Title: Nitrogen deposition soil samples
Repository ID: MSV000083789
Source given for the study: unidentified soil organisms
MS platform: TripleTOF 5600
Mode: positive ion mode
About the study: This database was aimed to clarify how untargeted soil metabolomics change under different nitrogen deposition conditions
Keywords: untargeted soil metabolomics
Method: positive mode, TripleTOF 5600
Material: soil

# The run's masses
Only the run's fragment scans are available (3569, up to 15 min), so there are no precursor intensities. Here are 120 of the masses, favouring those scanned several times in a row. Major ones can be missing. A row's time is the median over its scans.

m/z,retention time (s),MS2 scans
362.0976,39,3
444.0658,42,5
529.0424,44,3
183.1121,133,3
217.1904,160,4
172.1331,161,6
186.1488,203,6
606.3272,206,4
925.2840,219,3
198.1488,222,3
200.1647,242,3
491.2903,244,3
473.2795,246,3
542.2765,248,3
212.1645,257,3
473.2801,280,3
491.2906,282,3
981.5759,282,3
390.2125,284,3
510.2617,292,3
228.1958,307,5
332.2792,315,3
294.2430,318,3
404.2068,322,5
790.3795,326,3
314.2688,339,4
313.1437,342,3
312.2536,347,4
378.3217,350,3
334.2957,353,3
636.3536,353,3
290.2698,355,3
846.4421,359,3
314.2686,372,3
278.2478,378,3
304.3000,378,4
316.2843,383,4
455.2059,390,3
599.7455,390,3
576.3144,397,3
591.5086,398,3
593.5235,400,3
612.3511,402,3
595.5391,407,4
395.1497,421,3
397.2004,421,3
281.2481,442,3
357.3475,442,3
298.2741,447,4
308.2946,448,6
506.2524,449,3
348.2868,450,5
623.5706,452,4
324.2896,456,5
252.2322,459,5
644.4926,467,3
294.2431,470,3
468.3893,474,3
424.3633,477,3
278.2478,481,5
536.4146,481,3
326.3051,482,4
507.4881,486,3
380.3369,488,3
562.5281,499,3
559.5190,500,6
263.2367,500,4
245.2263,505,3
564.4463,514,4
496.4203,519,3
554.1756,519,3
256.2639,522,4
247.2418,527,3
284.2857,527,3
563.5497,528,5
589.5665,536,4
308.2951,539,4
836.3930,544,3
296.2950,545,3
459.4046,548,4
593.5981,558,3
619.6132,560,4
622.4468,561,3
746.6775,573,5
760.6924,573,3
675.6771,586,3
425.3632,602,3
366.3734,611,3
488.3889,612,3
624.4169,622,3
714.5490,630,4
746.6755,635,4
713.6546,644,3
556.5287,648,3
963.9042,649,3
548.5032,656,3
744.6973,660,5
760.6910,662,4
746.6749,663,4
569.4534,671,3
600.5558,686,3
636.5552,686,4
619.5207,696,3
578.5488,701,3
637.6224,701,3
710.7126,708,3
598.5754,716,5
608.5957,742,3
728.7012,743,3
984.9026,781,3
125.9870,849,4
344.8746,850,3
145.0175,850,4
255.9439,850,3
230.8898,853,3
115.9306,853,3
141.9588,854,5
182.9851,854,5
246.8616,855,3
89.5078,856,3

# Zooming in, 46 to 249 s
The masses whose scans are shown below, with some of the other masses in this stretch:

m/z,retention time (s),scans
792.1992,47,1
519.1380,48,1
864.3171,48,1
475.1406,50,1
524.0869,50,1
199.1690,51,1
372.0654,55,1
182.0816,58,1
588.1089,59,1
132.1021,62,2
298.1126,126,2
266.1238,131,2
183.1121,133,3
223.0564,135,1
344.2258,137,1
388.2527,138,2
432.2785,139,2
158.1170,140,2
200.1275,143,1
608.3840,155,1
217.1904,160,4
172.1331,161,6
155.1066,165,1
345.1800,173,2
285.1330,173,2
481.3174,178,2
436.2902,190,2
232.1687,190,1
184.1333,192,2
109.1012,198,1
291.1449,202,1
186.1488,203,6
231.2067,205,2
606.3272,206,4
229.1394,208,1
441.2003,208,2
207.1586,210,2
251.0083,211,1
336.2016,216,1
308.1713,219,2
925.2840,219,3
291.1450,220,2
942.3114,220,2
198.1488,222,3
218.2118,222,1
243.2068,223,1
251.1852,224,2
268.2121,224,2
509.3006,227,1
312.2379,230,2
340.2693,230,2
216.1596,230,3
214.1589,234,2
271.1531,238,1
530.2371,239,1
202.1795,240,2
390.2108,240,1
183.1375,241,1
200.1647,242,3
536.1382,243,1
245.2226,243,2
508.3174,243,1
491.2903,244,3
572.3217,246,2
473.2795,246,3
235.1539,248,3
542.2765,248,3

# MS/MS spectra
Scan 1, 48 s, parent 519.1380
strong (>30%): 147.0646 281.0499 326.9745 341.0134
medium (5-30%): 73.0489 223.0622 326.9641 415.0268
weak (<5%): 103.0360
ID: Likely siloxane background ion. Estimated probability 0.95.

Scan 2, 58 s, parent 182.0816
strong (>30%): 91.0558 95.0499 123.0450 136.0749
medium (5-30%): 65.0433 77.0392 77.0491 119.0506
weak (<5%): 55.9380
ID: Putatively Tyrosine (C9H11NO3, [M+H]+): NC(Cc1ccc(O)cc1)C(=O)O.
Peaks: 77.0392 C6H5+ phenyl | 91.0558 C7H7+ benzyl/tropylium | 95.0499 C6H7O+ from *c1ccc(O)cc1 | 119.0506 C8H7O+ loss of CH5NO2 | 123.0450 C7H7O2+ loss of C2H5NO | 136.0749 C8H10NO+ tyrosine immonium

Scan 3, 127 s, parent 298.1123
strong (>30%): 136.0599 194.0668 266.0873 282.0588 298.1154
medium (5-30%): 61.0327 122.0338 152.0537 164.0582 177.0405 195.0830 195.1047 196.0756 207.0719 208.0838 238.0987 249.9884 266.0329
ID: Losses from the precursor: CH4O to 266.0873, C6H10O4 to 152.0537, C6H10O5 to 136.0599. No formula scored well. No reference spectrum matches.

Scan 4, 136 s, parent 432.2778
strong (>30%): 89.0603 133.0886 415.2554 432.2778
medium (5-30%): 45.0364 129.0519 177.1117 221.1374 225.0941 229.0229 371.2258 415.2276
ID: Ion formula C18H42NO10+; adduct and structure open. Estimated probability 1.00.
Peaks: 89.0603 C4H9O2+ | 177.1117 C8H17O4+ | 221.1374 C10H21O5+ | 371.2258 C16H35O9+ loss of C2H7NO | 415.2554 C18H39O10+ loss of NH3 | 432.2778 C18H42NO10+ (precursor)

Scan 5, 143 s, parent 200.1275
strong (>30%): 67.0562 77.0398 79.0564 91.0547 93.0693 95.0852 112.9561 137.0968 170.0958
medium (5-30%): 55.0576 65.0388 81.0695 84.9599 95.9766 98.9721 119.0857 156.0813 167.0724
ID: Best ion formula, uncertain: C10H18NO3+.

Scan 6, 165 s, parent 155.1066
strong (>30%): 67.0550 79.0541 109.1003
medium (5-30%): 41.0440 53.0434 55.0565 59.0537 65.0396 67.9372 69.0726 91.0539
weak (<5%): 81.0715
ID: Ion C9H15O2+, likely [M+H]+ of C9H14O2; structure open. Estimated probability 0.96.
Peaks: 65.0396 C5H5+ loss of C4H10O2 | 67.0550 C5H7+ loss of C4H8O2 | 79.0541 C6H7+ loss of C3H8O2 | 81.0715 C6H9+ loss of C3H6O2 | 91.0539 C7H7+ | 109.1003 C8H13+ loss of CH2O2

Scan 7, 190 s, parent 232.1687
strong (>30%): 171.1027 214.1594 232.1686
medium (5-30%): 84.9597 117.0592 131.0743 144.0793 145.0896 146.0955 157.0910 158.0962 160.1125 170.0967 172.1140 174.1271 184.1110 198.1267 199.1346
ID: Ion C15H22NO+, likely [M+H]+ of C15H21NO; structure open. Estimated probability 0.73.
Peaks: 144.0793 C10H10N+ loss of C5H12O | 146.0955 C10H12N+ loss of C5H10O | 158.0962 C11H12N+ loss of C4H10O | 160.1125 C11H14N+ loss of C4H8O | 170.0967 C12H12N+ | 174.1271 C12H16N+ loss of C3H6O | 184.1110 C13H14N+ | 198.1267 C14H16N+ | 214.1594 C15H20N+ loss of H2O | 232.1686 C15H22NO+ (precursor)

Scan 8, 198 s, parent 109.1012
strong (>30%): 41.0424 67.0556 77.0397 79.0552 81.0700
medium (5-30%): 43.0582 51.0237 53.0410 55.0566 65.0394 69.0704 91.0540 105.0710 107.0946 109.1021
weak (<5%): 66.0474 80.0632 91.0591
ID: Ion formula C8H13+; adduct and structure open. Estimated probability 0.99.
Peaks: 51.0237 C4H3+ loss of C4H10 | 65.0394 C5H5+ loss of C3H8 | 67.0556 C5H7+ loss of C3H6 | 69.0704 C5H9+ loss of C3H4 | 79.0552 C6H7+ loss of C2H6 | 81.0700 C6H9+ loss of C2H4

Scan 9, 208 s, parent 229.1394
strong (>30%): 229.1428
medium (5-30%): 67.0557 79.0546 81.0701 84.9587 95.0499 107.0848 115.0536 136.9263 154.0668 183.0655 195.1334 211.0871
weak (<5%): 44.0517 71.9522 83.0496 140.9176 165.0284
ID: Best ion formula, uncertain: C10H22NaO4+. This ion alone may not settle the call.

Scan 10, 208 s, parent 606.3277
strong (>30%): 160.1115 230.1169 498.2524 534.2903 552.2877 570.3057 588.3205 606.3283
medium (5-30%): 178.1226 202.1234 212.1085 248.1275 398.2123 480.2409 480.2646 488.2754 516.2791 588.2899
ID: Losses from the precursor: H2O to 588.3205, 2 H2O to 570.3057. No formula scored well. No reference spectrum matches.

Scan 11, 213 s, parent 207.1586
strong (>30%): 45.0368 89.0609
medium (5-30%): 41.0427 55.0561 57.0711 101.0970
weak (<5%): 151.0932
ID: Neutral formula C10H22O4 ([M+H]+); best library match Triethylene glycol monobutyl ether, SMILES CCCCOCCOCCOCCO.
Peaks: 57.0711 C4H9+ from *CCCC | 89.0609 C4H9O2+ from *CCOCCO | 101.0970 C6H13O+ from *CCOCCCC

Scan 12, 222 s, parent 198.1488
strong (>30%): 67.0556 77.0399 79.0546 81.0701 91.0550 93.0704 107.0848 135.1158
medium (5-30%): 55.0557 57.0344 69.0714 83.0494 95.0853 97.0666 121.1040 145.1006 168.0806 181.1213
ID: Ion formula C11H20NO2+; adduct and structure open. Estimated probability 1.00.
Peaks: 55.0557 C4H7+ loss of C7H13NO2 | 57.0344 C3H5O+ loss of C8H15NO | 67.0556 C5H7+ loss of C6H13NO2 | 69.0714 C5H9+ loss of C6H11NO2 | 77.0399 C6H5+ | 79.0546 C6H7+ loss of C5H13NO2 | 81.0701 C6H9+ loss of C5H11NO2 | 83.0494 C5H7O+ loss of C6H13NO | 91.0550 C7H7+ | 93.0704 C7H9+ loss of C4H11NO2 | 95.0853 C7H11+ loss of C4H9NO2 | 107.0848 C8H11+ loss of C3H9NO2 | 135.1158 C10H15+ loss of CH5NO2 | 145.1006 C11H13+ loss of 2 H2O + NH3 | 181.1213 C11H17O2+ loss of NH3

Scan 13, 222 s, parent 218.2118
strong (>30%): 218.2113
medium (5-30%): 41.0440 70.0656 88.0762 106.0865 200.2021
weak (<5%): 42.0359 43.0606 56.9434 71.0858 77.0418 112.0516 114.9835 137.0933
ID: Ion formula C12H28NO2+; adduct and structure open. Estimated probability 1.00.
Peaks: 71.0858 C5H11+ loss of C7H17NO2 | 200.2021 C12H26NO+ loss of H2O | 218.2113 C12H28NO2+ (precursor)

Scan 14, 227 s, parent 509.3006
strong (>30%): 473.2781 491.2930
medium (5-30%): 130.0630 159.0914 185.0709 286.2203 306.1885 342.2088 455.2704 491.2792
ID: Losses from the precursor: 2 H2O to 473.2781, 3 H2O to 455.2704. Candidate ion formulas, none certain: C27H45N2O5S+, score 0.12. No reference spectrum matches.

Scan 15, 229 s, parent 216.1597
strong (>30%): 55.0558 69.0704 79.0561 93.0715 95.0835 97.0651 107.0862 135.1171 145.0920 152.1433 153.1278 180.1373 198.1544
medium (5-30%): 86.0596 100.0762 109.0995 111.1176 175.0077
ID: Ion C11H22NO3+, likely [M+H]+ of C11H21NO3; structure open. Estimated probability 0.96.
Chance of each structure for C11H21NO3 [M+H]+: 0.18 11-amino-11-oxoundecanoic acid, NC(=O)CCCCCCCCCC(=O)O (in silico) | 0.82 other
Peaks: 55.0558 C4H7+ loss of C7H15NO3 | 69.0704 C5H9+ loss of C6H13NO3 | 86.0596 C4H8NO+ loss of C7H14O2 | 97.0651 C6H9O+ loss of C5H13NO2 | 100.0762 C5H10NO+ loss of C6H12O2 | 107.0862 C8H11+ | 109.0995 C8H13+ loss of C3H9NO3 | 111.1176 C8H15+ loss of C3H7NO3 | 135.1171 C10H15+ | 152.1433 C10H18N+ loss of CH2O2 + H2O | 153.1278 C10H17O+ loss of CH5NO2 | 180.1373 C11H18NO+ loss of 2 H2O

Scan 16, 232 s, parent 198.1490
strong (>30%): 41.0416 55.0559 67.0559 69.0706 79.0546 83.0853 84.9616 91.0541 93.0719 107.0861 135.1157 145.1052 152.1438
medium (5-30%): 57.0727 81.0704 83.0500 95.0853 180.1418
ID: Ion formula C11H20NO2+; adduct and structure open. Estimated probability 0.99.
Chance of each structure for C11H19NO2 [M+H]+: 0.13 azacyclododecane-2,12-dione, O=C1CCCCCCCCCC(=O)N1 | 0.87 other
Peaks: 55.0559 C4H7+ loss of C7H13NO2 | 69.0706 C5H9+ loss of C6H11NO2 | 79.0546 C6H7+ loss of C5H13NO2 | 81.0704 C6H9+ loss of C5H11NO2 | 83.0500 C5H7O+ loss of C6H13NO | 83.0853 C6H11+ loss of C5H9NO2 | 91.0541 C7H7+ | 95.0853 C7H11+ loss of C4H9NO2 | 107.0861 C8H11+ loss of C3H9NO2 | 135.1157 C10H15+ loss of CH5NO2 | 152.1438 C10H18N+ loss of CH2O2

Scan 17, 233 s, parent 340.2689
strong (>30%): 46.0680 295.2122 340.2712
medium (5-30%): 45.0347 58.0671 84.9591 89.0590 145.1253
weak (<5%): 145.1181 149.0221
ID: Losses from the precursor: C2H7N to 295.2122. Small ions: 89.0590 C4H9O2+, 45.0347 C2H5O+. No formula scored well. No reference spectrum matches.

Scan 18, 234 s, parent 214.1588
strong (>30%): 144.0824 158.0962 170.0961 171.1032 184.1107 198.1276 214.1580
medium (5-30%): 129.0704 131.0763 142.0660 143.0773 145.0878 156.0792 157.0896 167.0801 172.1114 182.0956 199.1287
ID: Ion formula C15H20N+; adduct and structure open. This scan alone may not settle the call. Estimated probability 0.98.
Peaks: 129.0704 C10H9+ loss of C5H11N | 142.0660 C10H8N+ loss of C5H12 | 156.0792 C11H10N+ loss of C4H10 | 158.0962 C11H12N+ loss of C4H8 | 170.0961 C12H12N+ loss of C3H8 | 172.1114 C12H14N+ loss of C3H6 | 184.1107 C13H14N+ loss of C2H6 | 198.1276 C14H16N+ loss of CH4 | 214.1580 C15H20N+ (precursor)

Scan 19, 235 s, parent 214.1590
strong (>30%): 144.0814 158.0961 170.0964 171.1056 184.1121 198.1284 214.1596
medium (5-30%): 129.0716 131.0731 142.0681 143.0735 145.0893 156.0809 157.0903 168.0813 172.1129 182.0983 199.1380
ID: Ion formula C15H20N+; adduct and structure open. Estimated probability 1.00.
Peaks: 144.0814 C10H10N+ loss of C5H10 | 156.0809 C11H10N+ loss of C4H10 | 158.0961 C11H12N+ loss of C4H8 | 170.0964 C12H12N+ loss of C3H8 | 172.1129 C12H14N+ loss of C3H6 | 184.1121 C13H14N+ loss of C2H6 | 198.1284 C14H16N+ loss of CH4 | 214.1596 C15H20N+ (precursor)

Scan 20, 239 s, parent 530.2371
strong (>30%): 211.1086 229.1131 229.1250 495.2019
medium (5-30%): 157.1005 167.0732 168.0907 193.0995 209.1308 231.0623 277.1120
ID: Ion formula C28H36NO9+; adduct and structure open. This scan alone may not settle the call.

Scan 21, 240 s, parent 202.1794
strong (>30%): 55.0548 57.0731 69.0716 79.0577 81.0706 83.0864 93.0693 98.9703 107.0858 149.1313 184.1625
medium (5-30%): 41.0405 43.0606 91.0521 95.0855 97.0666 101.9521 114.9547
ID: Small ions: 83.0864 C6H11+, 55.0548 C4H7+. No formula scored well. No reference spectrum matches.

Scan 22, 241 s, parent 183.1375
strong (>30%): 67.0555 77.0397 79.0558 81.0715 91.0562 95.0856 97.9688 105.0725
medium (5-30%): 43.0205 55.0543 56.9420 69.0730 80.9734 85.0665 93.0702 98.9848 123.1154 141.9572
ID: Ion formula C11H19O2+; adduct and structure open. This ion alone may not settle the call. Estimated probability 0.97.
Peaks: 55.0543 C4H7+ loss of C7H12O2 | 67.0555 C5H7+ loss of C6H12O2 | 77.0397 C6H5+ | 79.0558 C6H7+ loss of C5H12O2 | 81.0715 C6H9+ loss of C5H10O2 | 93.0702 C7H9+ loss of C4H10O2 | 95.0856 C7H11+ loss of C4H8O2 | 123.1154 C9H15+ loss of C2H4O2

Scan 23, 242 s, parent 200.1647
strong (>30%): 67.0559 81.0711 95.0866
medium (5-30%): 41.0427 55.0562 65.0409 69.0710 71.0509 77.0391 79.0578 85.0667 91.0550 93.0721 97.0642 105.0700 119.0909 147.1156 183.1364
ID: Ion formula C11H22NO2+; adduct and structure open. Estimated probability 0.98.
Peaks: 69.0710 C5H9+ loss of C6H13NO2 | 77.0391 C6H5+ | 81.0711 C6H9+ loss of C5H13NO2 | 91.0550 C7H7+ | 95.0866 C7H11+ loss of C4H11NO2 | 97.0642 C6H9O+ loss of C5H13NO | 105.0700 C8H9+ | 147.1156 C11H15+ loss of 2 H2O + NH3 | 183.1364 C11H19O2+ loss of NH3

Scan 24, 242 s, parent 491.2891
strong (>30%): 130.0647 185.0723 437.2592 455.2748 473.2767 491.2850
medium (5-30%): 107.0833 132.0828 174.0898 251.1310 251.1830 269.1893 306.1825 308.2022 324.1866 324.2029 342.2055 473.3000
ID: Ion C30H39N2O4+, likely [M+H]+ of C30H38N2O4; structure open. Estimated probability 0.85.
Peaks: 130.0647 C9H8N+ | 174.0898 C11H12NO+ | 185.0723 C11H9N2O+ | 269.1893 C19H25O+ | 308.2022 C21H26NO+ loss of C9H13NO3 | 342.2055 C21H28NO3+ loss of C9H11NO | 437.2592 C30H33N2O+ loss of 3 H2O | 473.2767 C30H37N2O3+ loss of H2O | 491.2850 C30H39N2O4+ (precursor)

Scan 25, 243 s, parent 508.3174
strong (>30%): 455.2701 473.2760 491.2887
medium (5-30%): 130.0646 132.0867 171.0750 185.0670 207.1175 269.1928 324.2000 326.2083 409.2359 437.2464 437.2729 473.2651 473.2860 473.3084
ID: Appears at about the same time as scan 24, and together they fit one molecule, C30H38N2O4, as [M+H]+ there and [M+NH4]+ here. So this ion is probably C30H42N3O4+.
Peaks: 130.0646 C9H8N+ | 171.0750 C7H11N2O3+ | 207.1175 C16H15+ | 409.2359 C26H33O4+ loss of C4H9N3 | 455.2701 C30H35N2O2+ loss of 2 H2O + NH3 | 473.2760 C30H37N2O3+ loss of H2O + NH3 | 491.2887 C30H39N2O4+ loss of NH3

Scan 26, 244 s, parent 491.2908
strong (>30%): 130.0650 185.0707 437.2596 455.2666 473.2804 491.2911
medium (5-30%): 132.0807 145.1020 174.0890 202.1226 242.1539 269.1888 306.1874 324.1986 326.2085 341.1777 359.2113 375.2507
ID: Ion C30H39N2O4+, likely [M+H]+ of C30H38N2O4; structure open. Estimated probability 0.87.
Peaks: 130.0650 C9H8N+ | 132.0807 C9H10N+ | 145.1020 C11H13+ | 185.0707 C11H9N2O+ | 202.1226 C13H16NO+ | 242.1539 C16H20NO+ | 269.1888 C19H25O+ | 306.1874 C21H24NO+ loss of C9H15NO3 | 324.1986 C21H26NO2+ loss of C9H13NO2 | 326.2085 C21H28NO2+ loss of C9H11NO2 | 359.2113 C24H27N2O+ loss of C6H12O3 | 375.2507 C23H35O4+ loss of C7H4N2 | 437.2596 C30H33N2O+ loss of 3 H2O | 455.2666 C30H35N2O2+ loss of 2 H2O | 473.2804 C30H37N2O3+ loss of H2O | 491.2911 C30H39N2O4+ (precursor)

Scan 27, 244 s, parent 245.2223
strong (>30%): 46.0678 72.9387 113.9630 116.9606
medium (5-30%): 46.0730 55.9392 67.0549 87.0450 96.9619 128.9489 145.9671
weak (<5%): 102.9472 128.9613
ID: Small ions: 87.0450 C4H7O2+, 67.0549 C5H7+. No formula scored well. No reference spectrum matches.

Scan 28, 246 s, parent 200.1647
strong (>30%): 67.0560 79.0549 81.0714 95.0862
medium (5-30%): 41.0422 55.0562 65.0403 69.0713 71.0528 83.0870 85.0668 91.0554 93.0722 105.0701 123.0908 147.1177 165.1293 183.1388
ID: Ion formula C11H22NO2+; adduct and structure open. Estimated probability 0.99.
Peaks: 69.0713 C5H9+ loss of C6H13NO2 | 79.0549 C6H7+ | 81.0714 C6H9+ loss of C5H13NO2 | 83.0870 C6H11+ loss of C5H11NO2 | 91.0554 C7H7+ | 95.0862 C7H11+ loss of C4H11NO2 | 105.0701 C8H9+ | 147.1177 C11H15+ loss of 2 H2O + NH3 | 183.1388 C11H19O2+ loss of NH3

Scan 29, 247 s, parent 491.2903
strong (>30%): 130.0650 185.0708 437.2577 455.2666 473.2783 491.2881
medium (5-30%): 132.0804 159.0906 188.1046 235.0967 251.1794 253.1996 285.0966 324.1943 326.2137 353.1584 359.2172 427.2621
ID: Ion C30H39N2O4+, likely [M+H]+ of C30H38N2O4; structure open. Estimated probability 0.86.
Peaks: 130.0650 C9H8N+ | 132.0804 C9H10N+ | 159.0906 C10H11N2+ | 185.0708 C11H9N2O+ | 235.0967 C13H15O4+ | 251.1794 C19H23+ | 324.1943 C21H26NO2+ loss of C9H13NO2 | 326.2137 C21H28NO2+ loss of C9H11NO2 | 437.2577 C30H33N2O+ loss of 3 H2O | 455.2666 C30H35N2O2+ loss of 2 H2O | 473.2783 C30H37N2O3+ loss of H2O | 491.2881 C30H39N2O4+ (precursor)

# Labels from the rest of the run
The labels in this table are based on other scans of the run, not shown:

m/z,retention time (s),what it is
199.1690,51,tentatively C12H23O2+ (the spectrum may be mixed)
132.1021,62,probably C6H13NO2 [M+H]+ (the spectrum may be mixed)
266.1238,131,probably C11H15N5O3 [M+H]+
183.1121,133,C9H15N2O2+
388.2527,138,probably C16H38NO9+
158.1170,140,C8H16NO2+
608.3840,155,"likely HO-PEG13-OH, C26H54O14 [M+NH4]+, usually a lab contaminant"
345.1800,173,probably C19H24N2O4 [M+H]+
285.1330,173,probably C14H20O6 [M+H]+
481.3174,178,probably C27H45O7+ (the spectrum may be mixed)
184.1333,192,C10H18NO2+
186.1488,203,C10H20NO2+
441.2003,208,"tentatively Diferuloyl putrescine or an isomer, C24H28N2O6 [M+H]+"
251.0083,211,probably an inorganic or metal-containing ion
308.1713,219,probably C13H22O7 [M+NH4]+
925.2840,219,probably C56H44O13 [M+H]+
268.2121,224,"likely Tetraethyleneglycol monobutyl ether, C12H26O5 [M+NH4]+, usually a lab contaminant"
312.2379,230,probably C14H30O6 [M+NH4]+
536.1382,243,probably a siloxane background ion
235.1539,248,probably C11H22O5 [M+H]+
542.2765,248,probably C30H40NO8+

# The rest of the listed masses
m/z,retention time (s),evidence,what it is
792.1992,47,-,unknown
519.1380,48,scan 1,probably a siloxane background ion
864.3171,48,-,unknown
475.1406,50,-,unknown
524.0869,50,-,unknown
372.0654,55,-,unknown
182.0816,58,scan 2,"putatively Tyrosine, C9H11NO3 [M+H]+"
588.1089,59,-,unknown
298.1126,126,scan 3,unknown
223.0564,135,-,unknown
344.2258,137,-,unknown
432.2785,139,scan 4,C18H42NO10+
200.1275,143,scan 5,tentatively C10H18NO3+
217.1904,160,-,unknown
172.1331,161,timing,probably [M+NH4]+ of the molecule that gives 155.1066 (C9H14O2)
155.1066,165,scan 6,probably C9H14O2 [M+H]+
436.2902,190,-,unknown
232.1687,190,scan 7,probably C15H21NO [M+H]+
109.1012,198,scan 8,C8H13+
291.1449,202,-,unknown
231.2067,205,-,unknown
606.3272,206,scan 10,unknown
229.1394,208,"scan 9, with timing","probably [M+Na]+ of the molecule that gives 207.1586 (putatively Triethylene glycol monobutyl ether), usually a lab contaminant"
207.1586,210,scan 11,"putatively Triethylene glycol monobutyl ether, C10H22O4 [M+H]+, usually a lab contaminant"
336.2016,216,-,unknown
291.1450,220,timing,probably [M+H]+ of the molecule that gives 308.1713 (C13H22O7)
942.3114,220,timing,probably [M+NH4]+ of the molecule that gives 925.2840 (C56H44O13)
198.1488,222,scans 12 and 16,C11H20NO2+
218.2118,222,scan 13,C12H28NO2+
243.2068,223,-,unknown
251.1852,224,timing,"probably [M+H]+ of the molecule that gives 268.2121 (likely Tetraethyleneglycol monobutyl ether), usually a lab contaminant"
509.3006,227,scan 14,unknown
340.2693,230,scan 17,unknown
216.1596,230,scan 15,probably C11H21NO3 [M+H]+
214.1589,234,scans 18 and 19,probably C15H20N+
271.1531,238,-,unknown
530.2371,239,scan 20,probably C28H36NO9+
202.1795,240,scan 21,unknown
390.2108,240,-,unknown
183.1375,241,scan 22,probably C11H19O2+
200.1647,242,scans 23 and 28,C11H22NO2+
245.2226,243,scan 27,unknown
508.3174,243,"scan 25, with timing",probably [M+NH4]+ of the molecule that gives 491.2903 (C30H38N2O4)
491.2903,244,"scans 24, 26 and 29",probably C30H38N2O4 [M+H]+
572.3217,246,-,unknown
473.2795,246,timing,probably [M+H-H2O]+ of the molecule that gives 491.2903 (C30H38N2O4)

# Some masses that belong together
- At 165 s, 2 masses probably come from one molecule, C9H14O2: 155.1066 [M+H]+ and 172.1331 [M+NH4]+.
- At 210 s, 2 masses probably come from one molecule, putatively Triethylene glycol monobutyl ether (C10H22O4), usually a lab contaminant: 207.1586 [M+H]+ and 229.1394 [M+Na]+.
- At 219 s, 2 masses probably come from one molecule, C13H22O7: 308.1713 [M+NH4]+ and 291.1450 [M+H]+.
- At 219 s, 2 masses probably come from one molecule, C56H44O13: 925.2840 [M+H]+ and 942.3114 [M+NH4]+.
- At 224 s, 2 masses probably come from one molecule, likely Tetraethyleneglycol monobutyl ether (C12H26O5), usually a lab contaminant: 268.2121 [M+NH4]+ and 251.1852 [M+H]+.
- At 244 s, 3 masses probably come from one molecule, C30H38N2O4: 491.2903 [M+H]+, 508.3174 [M+NH4]+ and 473.2795 [M+H-H2O]+.